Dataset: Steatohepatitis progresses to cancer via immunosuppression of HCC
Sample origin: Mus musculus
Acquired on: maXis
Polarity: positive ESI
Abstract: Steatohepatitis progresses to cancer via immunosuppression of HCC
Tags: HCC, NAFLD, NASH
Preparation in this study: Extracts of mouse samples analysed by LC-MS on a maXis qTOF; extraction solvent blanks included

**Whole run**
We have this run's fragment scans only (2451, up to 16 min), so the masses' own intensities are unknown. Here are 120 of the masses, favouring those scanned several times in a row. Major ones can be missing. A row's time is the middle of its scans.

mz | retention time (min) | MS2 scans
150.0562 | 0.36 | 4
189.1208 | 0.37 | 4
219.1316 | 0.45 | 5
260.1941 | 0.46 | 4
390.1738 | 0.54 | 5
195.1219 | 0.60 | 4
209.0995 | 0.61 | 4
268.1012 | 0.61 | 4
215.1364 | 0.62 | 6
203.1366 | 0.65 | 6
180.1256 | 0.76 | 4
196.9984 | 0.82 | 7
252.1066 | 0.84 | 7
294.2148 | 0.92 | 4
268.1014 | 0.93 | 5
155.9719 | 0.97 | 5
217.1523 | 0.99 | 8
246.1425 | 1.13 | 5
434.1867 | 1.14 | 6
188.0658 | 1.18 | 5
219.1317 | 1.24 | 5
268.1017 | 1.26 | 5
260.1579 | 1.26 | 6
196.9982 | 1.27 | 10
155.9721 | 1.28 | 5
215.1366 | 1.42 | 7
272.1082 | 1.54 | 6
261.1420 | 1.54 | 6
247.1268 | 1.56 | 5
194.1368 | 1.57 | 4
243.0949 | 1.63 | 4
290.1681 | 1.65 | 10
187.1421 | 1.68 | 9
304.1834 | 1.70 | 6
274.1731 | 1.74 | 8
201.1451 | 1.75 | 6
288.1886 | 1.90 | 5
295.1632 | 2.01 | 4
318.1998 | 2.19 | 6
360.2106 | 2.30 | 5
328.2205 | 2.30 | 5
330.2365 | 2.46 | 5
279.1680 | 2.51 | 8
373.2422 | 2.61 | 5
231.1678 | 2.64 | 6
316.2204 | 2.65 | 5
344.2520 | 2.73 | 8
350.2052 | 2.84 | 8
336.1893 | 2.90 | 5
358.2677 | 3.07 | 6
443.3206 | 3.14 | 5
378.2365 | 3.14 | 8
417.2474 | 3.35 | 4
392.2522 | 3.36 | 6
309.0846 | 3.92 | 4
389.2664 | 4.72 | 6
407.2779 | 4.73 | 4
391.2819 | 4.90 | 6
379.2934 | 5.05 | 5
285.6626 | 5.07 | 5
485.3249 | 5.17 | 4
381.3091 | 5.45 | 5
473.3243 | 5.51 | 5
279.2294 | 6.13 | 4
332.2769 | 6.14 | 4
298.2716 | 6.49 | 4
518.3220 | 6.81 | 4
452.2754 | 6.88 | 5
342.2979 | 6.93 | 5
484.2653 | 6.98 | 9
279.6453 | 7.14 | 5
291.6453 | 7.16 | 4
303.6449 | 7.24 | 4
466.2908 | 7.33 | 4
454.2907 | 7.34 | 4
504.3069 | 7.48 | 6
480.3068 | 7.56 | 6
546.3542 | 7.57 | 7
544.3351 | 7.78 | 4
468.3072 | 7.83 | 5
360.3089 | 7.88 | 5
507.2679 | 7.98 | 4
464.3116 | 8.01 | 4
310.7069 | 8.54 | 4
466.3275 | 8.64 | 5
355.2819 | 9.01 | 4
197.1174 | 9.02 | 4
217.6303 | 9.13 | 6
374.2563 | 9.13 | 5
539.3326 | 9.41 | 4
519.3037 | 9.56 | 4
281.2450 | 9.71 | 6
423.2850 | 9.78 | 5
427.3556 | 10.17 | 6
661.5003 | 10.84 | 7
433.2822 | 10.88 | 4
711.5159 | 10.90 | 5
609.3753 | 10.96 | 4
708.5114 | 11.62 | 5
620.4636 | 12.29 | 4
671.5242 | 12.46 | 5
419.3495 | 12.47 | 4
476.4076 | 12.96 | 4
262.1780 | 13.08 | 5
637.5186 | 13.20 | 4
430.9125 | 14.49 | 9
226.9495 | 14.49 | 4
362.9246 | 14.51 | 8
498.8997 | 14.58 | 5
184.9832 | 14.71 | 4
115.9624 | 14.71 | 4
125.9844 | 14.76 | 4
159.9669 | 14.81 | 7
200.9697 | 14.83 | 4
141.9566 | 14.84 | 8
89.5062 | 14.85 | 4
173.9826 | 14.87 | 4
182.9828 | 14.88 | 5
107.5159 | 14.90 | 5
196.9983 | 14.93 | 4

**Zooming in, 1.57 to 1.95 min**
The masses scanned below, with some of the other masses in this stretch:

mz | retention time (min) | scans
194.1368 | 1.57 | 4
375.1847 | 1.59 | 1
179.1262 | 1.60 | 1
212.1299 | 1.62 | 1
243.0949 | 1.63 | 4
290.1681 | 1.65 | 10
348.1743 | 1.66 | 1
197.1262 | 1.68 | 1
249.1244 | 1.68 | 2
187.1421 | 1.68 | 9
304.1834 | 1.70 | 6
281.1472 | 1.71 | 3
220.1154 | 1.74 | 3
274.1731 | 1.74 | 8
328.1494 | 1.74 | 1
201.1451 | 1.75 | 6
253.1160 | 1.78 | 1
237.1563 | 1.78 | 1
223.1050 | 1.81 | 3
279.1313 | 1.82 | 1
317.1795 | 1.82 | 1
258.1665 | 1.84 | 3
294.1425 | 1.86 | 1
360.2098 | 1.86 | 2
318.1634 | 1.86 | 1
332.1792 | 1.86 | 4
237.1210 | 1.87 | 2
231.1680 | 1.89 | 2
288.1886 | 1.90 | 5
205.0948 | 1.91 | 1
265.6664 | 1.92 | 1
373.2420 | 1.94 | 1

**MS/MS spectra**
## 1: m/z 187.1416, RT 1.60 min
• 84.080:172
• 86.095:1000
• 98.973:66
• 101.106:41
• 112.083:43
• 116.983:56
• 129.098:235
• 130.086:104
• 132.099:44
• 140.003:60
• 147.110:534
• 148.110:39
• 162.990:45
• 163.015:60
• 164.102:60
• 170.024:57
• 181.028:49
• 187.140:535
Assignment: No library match. No formula scored well. Low-mass fragments fit 86.095 C5H12N+, 84.080 C5H10N+. Often a marker: 86.095 (leucine or isoleucine immonium), 84.080 (lysine or pipecolate immonium); isomers are possible.

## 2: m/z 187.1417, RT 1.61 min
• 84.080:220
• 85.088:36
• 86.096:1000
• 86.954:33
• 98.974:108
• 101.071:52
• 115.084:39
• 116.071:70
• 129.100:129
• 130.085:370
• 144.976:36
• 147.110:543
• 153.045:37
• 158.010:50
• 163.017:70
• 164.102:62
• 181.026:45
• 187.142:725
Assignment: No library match. No formula scored well. Low-mass fragments fit 86.096 C5H12N+, 84.080 C5H10N+. Often a marker: 86.096 (leucine or isoleucine immonium), 84.080 (lysine or pipecolate immonium); isomers are possible.

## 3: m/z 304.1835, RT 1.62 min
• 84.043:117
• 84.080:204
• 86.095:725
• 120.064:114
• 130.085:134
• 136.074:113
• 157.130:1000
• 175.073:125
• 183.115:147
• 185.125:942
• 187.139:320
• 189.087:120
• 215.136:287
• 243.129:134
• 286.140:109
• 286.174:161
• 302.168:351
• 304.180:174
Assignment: Ion formula probably C13H26N3O5+. A better scan would help confirm this.

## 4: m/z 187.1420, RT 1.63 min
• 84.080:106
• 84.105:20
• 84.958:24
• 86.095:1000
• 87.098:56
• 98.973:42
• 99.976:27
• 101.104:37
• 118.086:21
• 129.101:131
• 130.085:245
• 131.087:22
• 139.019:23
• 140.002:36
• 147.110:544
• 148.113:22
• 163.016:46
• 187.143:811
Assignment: Ion C9H19N2O2+, likely [M+H]+ of C9H18N2O2; structure open. A better scan would help confirm this. Estimated probability 0.75.
Annotated peaks:
187.143 C9H19N2O2+ (precursor)
130.085 C6H12NO2+ loss of C3H7N
129.101 C6H13N2O+ loss of C3H6O
86.095 C5H12N+ loss of C4H7NO2
84.080 C5H10N+ loss of C4H9NO2

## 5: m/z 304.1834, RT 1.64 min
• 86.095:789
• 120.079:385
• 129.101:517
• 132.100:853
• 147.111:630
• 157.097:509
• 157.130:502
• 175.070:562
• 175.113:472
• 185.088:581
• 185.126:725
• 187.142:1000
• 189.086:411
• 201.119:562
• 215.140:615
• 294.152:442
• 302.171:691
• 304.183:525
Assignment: Ion formula probably C13H26N3O5+. A better scan would help confirm this. Estimated probability 0.68.
Chance of each structure for C13H25N3O5 [M+H]+:
0.08 Ala-Leu-Thr, CC(C)CC(NC(=O)C(C)N)C(=O)NC(C(=O)O)C(C)O
0.04 Ala-Ile-Thr, CCC(C)C(NC(=O)C(C)N)C(=O)NC(C(=O)O)C(C)O
0.88 something else
Annotated peaks:
304.183 C13H26N3O5+ (precursor)
215.140 C10H19N2O3+ loss of C3H7NO2
189.086 C7H13N2O4+ loss of C6H13NO
187.142 C9H19N2O2+ loss of C4H7NO3
175.113 C12H15O+
175.070 C6H11N2O4+ loss of C7H15NO
157.097 C7H13N2O2+ loss of C6H13NO3
147.111 C6H15N2O2+ loss of C7H11NO3
132.100 C6H14NO2+ loss of C7H12N2O3
129.101 C6H13N2O+ loss of C7H13NO4
86.095 C5H12N+

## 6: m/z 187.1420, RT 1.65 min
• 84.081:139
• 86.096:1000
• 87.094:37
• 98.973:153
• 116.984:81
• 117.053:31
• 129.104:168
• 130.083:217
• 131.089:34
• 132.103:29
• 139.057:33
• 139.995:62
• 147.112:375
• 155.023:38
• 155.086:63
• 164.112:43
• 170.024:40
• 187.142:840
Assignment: Composition C9H19N2O2+; not identified further. A better scan would help confirm this. Estimated probability 0.94.
Annotated peaks:
187.142 C9H19N2O2+ (precursor)
147.112 C6H15N2O2+ loss of C3H4
129.104 C6H13N2O+ loss of C3H6O
86.096 C5H12N+ loss of C4H7NO2
84.081 C5H10N+ loss of C4H9NO2

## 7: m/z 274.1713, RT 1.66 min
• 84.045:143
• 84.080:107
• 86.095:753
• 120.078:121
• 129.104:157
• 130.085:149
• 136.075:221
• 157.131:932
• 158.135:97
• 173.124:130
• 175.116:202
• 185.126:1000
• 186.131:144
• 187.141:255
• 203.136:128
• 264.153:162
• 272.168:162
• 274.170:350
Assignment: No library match. No formula scored well. Low-mass fragments fit 129.104 C6H13N2O+, 86.095 C5H12N+, 84.045 C4H6NO+. Often a marker: 86.095 (leucine or isoleucine immonium); isomers are possible.

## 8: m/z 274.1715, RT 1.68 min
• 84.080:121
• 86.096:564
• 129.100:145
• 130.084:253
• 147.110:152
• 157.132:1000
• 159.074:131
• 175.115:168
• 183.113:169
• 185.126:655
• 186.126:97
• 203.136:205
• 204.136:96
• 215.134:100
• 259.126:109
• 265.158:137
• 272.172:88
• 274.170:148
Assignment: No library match. No formula scored well. Low-mass fragments fit 86.096 C5H12N+. Often a marker: 86.096 (leucine or isoleucine immonium); isomers are possible.

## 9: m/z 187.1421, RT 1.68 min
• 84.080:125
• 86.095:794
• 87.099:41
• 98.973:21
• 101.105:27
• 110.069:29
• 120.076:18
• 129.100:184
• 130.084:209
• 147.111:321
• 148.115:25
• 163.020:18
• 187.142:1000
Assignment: Ion C9H19N2O2+, likely [M+H]+ of C9H18N2O2; structure open. A better scan would help confirm this. Estimated probability 0.76.
Annotated peaks:
187.142 C9H19N2O2+ (precursor)
147.111 C6H15N2O2+ loss of C3H4
86.095 C5H12N+ loss of C4H7NO2
84.080 C5H10N+ loss of C4H9NO2

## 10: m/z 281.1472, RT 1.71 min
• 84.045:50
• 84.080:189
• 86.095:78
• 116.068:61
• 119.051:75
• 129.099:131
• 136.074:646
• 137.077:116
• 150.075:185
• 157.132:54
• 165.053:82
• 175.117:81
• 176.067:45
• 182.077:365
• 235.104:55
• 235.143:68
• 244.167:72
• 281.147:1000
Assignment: Tentatively Tyrosyl-Valine, CC(C)C(NC(=O)C(N)Cc1ccc(O)cc1)C(=O)O or a related isomer (C14H20N2O4, [M+H]+). A better scan would help confirm this. Estimated probability 0.68.
Chance of each structure for C14H20N2O4 [M+H]+:
0.19 Tyrosyl-Valine, CC(C)C(NC(=O)C(N)Cc1ccc(O)cc1)C(=O)O
0.81 something else
Annotated peaks:
281.147 C14H21N2O4+ (precursor)
235.143 C13H19N2O2+ loss of CH2O2
150.075 C5H12NO4+ loss of C9H9N
136.074 C8H10NO+ loss of C6H11NO3
119.051 C8H7O+ loss of C6H14N2O3
86.095 C5H12N+ loss of C9H9NO4
84.080 C5H10N+ loss of C9H11NO4
84.045 C4H6NO+ loss of C10H15NO3

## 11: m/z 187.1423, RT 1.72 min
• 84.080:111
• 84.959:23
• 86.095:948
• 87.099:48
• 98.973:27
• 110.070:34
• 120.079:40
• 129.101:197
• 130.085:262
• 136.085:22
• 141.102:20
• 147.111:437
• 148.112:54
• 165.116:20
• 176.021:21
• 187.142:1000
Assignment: Composition C9H19N2O2+; not identified further. Estimated probability 0.97.
Annotated peaks:
187.142 C9H19N2O2+ (precursor)
130.085 C6H12NO2+ loss of C3H7N
129.101 C6H13N2O+ loss of C3H6O
120.079 C8H10N+
86.095 C5H12N+ loss of C4H7NO2
84.080 C5H10N+ loss of C4H9NO2

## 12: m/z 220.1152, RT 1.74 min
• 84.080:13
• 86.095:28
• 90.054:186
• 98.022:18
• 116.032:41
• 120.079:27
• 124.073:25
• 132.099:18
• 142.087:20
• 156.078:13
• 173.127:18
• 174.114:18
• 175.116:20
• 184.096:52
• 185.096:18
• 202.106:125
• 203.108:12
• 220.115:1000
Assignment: [M+H]+ of C9H17NO5, probably pantothenic acid, CC(C)(CO)C(O)C(=O)NCCC(=O)O. Estimated probability 0.88.
Chance of each structure for C9H17NO5 [M+H]+:
0.88 pantothenic acid, CC(C)(CO)C(O)C(=O)NCCC(=O)O
0.12 something else
Annotated peaks:
220.115 C9H18NO5+ (precursor)
202.106 C9H16NO4+ loss of H2O
184.096 C9H14NO3+ loss of 2 H2O
174.114 C8H16NO3+ loss of CH2O2
142.087 C7H12NO2+ loss of C2H6O3
120.079 C8H10N+
98.022 C4H4NO2+
90.054 C3H8NO2+ loss of C6H10O3
86.095 C5H12N+ loss of C4H6O5
84.080 C5H10N+ loss of C4H8O5

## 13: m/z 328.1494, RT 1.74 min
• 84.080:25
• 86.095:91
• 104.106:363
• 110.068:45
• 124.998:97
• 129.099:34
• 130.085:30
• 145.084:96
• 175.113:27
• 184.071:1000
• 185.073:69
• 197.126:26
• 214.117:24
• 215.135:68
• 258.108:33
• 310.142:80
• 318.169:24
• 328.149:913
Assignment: Tentatively the lipid LPC 4:0 (C12H26NO7P, [M+H]+). Estimated probability 0.59.
Annotated peaks:
328.149 C12H27NO7P+ (precursor)
310.142 C12H25NO6P+ loss of H2O
184.071 C5H15NO4P+ loss of C7H12O3
124.998 C2H6O4P+
104.106 C5H14NO+
86.095 C5H12N+

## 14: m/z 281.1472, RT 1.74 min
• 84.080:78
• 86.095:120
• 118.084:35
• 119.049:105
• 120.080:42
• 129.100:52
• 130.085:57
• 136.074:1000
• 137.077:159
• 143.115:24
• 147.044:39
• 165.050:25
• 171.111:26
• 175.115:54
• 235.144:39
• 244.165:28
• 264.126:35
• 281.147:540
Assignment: C14H20N2O4, [M+H]+: Tyrosyl-Valine or an isomer (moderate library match). CC(C)C(NC(=O)C(N)Cc1ccc(O)cc1)C(=O)O.
Annotated peaks:
281.147 C14H21N2O4+ (precursor)
235.144 C13H19N2O2+ loss of CH2O2
136.074 C8H10NO+ loss of C6H11NO3
120.080 C8H10N+ loss of C6H11NO4
119.049 C8H7O+ loss of C6H14N2O3
86.095 C5H12N+ loss of C9H9NO4
84.080 C5H10N+ loss of C9H11NO4

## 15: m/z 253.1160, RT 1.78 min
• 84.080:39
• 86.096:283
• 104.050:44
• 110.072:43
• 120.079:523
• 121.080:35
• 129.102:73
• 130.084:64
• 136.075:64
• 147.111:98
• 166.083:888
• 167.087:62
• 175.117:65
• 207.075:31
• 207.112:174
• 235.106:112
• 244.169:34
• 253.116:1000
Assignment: Likely Ser-phe, NC(CO)C(=O)NC(Cc1ccccc1)C(=O)O or a close isomer (C12H16N2O4, [M+H]+). Estimated probability 0.73. Likely class: Carboxylic acids and derivatives.
Annotated peaks:
253.116 C12H17N2O4+ (precursor)
235.106 C12H15N2O3+ loss of H2O
207.112 C11H15N2O2+ loss of CH2O2
136.075 C8H10NO+ loss of C4H7NO3
129.102 C6H13N2O+ loss of C6H4O3
120.079 C8H10N+ loss of C4H7NO4
104.050 C7H6N+ loss of C5H11NO4
86.096 C5H12N+ loss of C7H5NO4
84.080 C5H10N+ loss of C7H7NO4

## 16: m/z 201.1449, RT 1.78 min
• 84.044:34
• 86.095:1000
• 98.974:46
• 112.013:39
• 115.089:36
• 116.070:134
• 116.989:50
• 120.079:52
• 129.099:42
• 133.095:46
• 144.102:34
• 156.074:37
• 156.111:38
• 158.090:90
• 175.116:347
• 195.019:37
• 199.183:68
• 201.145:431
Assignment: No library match. No formula scored well.

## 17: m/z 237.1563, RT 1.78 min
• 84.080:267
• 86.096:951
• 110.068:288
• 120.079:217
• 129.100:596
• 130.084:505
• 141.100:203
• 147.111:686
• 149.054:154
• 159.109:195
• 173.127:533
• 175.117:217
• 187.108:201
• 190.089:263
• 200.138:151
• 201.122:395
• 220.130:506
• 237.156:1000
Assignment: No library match. No formula scored well. Mass differences fit NH3 to 220.130, C6H6 to 159.109. Low-mass fragments fit 86.096 C5H12N+, 84.080 C5H10N+. Often a marker: 86.096 (leucine or isoleucine immonium), 84.080 (lysine or pipecolate immonium); isomers are possible.

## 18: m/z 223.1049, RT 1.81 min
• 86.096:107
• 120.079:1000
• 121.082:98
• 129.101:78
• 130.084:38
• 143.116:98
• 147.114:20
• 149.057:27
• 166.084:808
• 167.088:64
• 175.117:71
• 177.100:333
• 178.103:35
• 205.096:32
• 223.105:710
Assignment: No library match. Candidate ion formulas, none certain: C9H16N2NaO3+ 0.13. Mass differences fit CH2O2 to 177.100. Low-mass fragments fit 86.096 C5H12N+.

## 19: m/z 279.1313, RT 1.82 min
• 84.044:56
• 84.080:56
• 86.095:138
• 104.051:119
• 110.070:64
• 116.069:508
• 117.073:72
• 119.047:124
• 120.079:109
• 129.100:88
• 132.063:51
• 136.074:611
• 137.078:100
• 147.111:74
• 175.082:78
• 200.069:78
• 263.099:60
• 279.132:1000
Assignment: Likely tyrosyl-proline, NC(Cc1ccc(O)cc1)C(=O)N1CCCC1C(=O)O or a close isomer (C14H18N2O4, [M+H]+). Estimated probability 0.87. Likely class: Carboxylic acids and derivatives.
Annotated peaks:
279.132 C14H19N2O4+ (precursor)
200.069 C12H10NO2+
147.111 C6H15N2O2+ loss of C8H4O2
129.100 C6H13N2O+ loss of C8H6O3
104.051 C7H6N+ loss of C7H13NO4
86.095 C5H12N+ loss of C9H7NO4
84.080 C5H10N+ loss of C9H9NO4
84.044 C4H6NO+ loss of C10H13NO3

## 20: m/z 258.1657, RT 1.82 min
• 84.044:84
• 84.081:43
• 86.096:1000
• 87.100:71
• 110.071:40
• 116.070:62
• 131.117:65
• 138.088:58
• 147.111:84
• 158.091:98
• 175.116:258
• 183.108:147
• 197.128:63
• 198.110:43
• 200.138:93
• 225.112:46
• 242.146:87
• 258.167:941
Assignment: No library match. No formula scored well. Low-mass fragments fit 86.096 C5H12N+. Often a marker: 86.096 (leucine or isoleucine immonium); isomers are possible.

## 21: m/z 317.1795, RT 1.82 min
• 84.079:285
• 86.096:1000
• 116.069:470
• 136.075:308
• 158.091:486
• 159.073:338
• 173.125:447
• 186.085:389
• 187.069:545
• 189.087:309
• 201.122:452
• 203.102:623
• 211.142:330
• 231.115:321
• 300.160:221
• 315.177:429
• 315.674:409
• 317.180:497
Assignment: Ion C13H25N4O5+, likely [M+H]+ of C13H24N4O5; structure open. A better scan would help confirm this. Estimated probability 0.78.
Annotated peaks:
317.180 C13H25N4O5+ (precursor)
203.102 C8H15N2O4+ loss of C5H10N2O
201.122 C9H17N2O3+ loss of C4H8N2O2
189.087 C7H13N2O4+ loss of C6H12N2O
158.091 C6H12N3O2+ loss of C7H13NO3
136.075 C8H10NO+ loss of C5H15N3O4
86.096 C5H12N+
84.079 C5H10N+

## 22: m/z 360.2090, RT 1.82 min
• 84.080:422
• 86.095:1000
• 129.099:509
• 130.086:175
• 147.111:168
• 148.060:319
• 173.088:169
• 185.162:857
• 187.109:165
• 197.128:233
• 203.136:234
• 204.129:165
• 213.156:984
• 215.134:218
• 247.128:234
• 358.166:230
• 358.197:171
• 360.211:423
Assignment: Composition C16H30N3O6+; not identified further. A better scan would help confirm this.

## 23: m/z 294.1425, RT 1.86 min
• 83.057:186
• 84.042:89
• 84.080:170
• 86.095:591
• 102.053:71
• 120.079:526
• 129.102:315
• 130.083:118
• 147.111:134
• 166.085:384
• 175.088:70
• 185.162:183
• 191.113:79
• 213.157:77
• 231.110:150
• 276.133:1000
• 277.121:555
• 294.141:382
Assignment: Ion C14H20N3O4+, likely [M+H]+ of C14H19N3O4; structure open. A better scan would help confirm this. Estimated probability 0.71.
Chance of each structure for C14H19N3O4 [M+H]+:
0.12 Gln-Phe, NC(=O)CCC(N)C(=O)NC(Cc1ccccc1)C(=O)O
0.03 Phe-Gln, NC(=O)CCC(NC(=O)C(N)Cc1ccccc1)C(=O)O
0.85 something else
Annotated peaks:
277.121 C14H17N2O4+ loss of NH3
276.133 C14H18N3O3+ loss of H2O
175.088 C10H11N2O+ loss of C4H9NO3
166.085 C9H12NO2+ loss of C5H8N2O2
129.102 C6H13N2O+ loss of C8H7NO3
102.053 C4H8NO2+ loss of C10H12N2O2
86.095 C5H12N+
84.080 C5H10N+

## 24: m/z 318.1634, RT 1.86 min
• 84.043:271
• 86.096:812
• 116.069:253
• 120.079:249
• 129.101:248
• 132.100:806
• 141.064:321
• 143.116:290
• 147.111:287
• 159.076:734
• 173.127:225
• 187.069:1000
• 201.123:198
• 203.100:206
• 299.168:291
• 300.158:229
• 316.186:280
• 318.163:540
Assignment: Ion C13H24N3O6+, likely [M+H]+ of C13H23N3O6; structure open. A better scan would help confirm this. Estimated probability 0.91.
Annotated peaks:
318.163 C13H24N3O6+ (precursor)
201.123 C9H17N2O3+ loss of C4H7NO3
187.069 C7H11N2O4+ loss of C6H13NO2
173.127 C8H17N2O2+ loss of C5H7NO4
159.076 C6H11N2O3+ loss of C7H13NO3
147.111 C6H15N2O2+ loss of C7H9NO4
143.116 C7H15N2O+ loss of C6H9NO5
141.064 C6H9N2O2+ loss of C7H15NO4
129.101 C6H13N2O+ loss of C7H11NO5
116.069 C5H10NO2+
86.096 C5H12N+
84.043 C4H6NO+

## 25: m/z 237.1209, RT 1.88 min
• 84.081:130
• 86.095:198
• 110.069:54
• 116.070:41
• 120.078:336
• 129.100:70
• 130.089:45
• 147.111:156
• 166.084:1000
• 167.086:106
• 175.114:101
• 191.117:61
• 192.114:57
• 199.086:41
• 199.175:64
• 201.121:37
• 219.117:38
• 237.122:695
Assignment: Composition C12H17N2O3+; not identified further. A better scan would help confirm this.

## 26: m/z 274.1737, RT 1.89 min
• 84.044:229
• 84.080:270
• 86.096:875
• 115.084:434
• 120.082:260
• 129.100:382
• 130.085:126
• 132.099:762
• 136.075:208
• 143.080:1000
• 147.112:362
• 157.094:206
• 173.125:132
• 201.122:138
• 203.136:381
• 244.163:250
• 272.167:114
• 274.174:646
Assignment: Ion C12H24N3O4+, likely [M+H]+ of C12H23N3O4; structure open. Estimated probability 0.97.
Annotated peaks:
274.174 C12H24N3O4+ (precursor)
244.163 C11H22N3O3+ loss of CH2O
201.122 C9H17N2O3+ loss of C3H7NO
147.112 C6H15N2O2+ loss of C6H9NO2
143.080 C6H11N2O2+ loss of C6H13NO2
136.075 C8H10NO+
130.085 C6H12NO2+ loss of C6H12N2O2
120.082 C8H10N+
86.096 C5H12N+ loss of C7H12N2O4
84.080 C5H10N+ loss of C7H14N2O4
84.044 C4H6NO+ loss of C8H18N2O3

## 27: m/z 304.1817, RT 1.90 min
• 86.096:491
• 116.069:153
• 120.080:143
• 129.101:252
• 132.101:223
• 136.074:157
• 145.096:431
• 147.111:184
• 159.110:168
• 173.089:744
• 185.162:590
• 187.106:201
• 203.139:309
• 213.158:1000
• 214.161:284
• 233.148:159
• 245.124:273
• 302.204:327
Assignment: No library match. No formula scored well. Low-mass fragments fit 147.111 C6H15N2O2+, 145.096 C6H13N2O2+, 86.096 C5H12N+. Often a marker: 86.096 (leucine or isoleucine immonium); isomers are possible.

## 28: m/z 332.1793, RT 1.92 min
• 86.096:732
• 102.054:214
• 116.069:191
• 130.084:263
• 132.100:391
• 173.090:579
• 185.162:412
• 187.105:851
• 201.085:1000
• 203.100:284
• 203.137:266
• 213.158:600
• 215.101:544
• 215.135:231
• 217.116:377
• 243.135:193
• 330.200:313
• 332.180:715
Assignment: Ion C14H26N3O6+, likely [M+H]+ of C14H25N3O6; structure open. Estimated probability 0.98.
Annotated peaks:
332.180 C14H26N3O6+ (precursor)
243.135 C11H19N2O4+ loss of C3H7NO2
217.116 C9H17N2O4+ loss of C5H9NO2
215.101 C9H15N2O4+ loss of C5H11NO2
213.158 C11H21N2O2+ loss of C3H5NO4
203.137 C9H19N2O3+ loss of C5H7NO3
203.100 C8H15N2O4+ loss of C6H11NO2
201.085 C8H13N2O4+ loss of C6H13NO2
173.090 C7H13N2O3+ loss of C7H13NO3
116.069 C5H10NO2+
102.054 C4H8NO2+
86.096 C5H12N+

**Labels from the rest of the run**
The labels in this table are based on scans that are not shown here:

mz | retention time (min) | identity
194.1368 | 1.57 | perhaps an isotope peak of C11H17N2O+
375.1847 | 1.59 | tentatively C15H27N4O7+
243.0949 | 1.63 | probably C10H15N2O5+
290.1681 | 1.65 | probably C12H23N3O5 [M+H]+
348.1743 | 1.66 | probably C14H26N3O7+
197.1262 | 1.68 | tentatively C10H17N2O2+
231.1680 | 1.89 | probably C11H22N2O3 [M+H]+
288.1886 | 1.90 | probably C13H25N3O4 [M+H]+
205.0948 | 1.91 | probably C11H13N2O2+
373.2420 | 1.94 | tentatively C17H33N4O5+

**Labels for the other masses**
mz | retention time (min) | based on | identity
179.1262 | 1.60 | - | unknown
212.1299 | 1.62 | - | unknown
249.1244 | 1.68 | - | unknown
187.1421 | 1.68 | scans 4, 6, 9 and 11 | probably C9H18N2O2 [M+H]+
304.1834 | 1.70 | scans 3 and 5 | tentatively C13H26N3O5+
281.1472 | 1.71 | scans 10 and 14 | tentatively Tyrosyl-Valine or an isomer, C14H20N2O4 [M+H]+
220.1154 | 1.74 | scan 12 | likely pantothenic acid, C9H17NO5 [M+H]+
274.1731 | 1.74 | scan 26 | probably C12H23N3O4 [M+H]+
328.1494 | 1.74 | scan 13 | tentatively LPC 4:0, C12H26NO7P [M+H]+
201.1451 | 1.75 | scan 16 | unknown
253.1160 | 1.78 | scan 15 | likely Ser-phe or an isomer, C12H16N2O4 [M+H]+
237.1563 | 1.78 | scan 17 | unknown
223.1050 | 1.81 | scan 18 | unknown
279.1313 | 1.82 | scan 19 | likely tyrosyl-proline or an isomer, C14H18N2O4 [M+H]+
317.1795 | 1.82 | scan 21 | probably C13H24N4O5 [M+H]+
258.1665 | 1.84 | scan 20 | unknown
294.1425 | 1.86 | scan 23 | probably C14H19N3O4 [M+H]+
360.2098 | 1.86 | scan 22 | probably C16H30N3O6+
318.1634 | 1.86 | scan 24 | probably C13H23N3O6 [M+H]+
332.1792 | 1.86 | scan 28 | probably C14H25N3O6 [M+H]+
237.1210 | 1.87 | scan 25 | probably C12H17N2O3+
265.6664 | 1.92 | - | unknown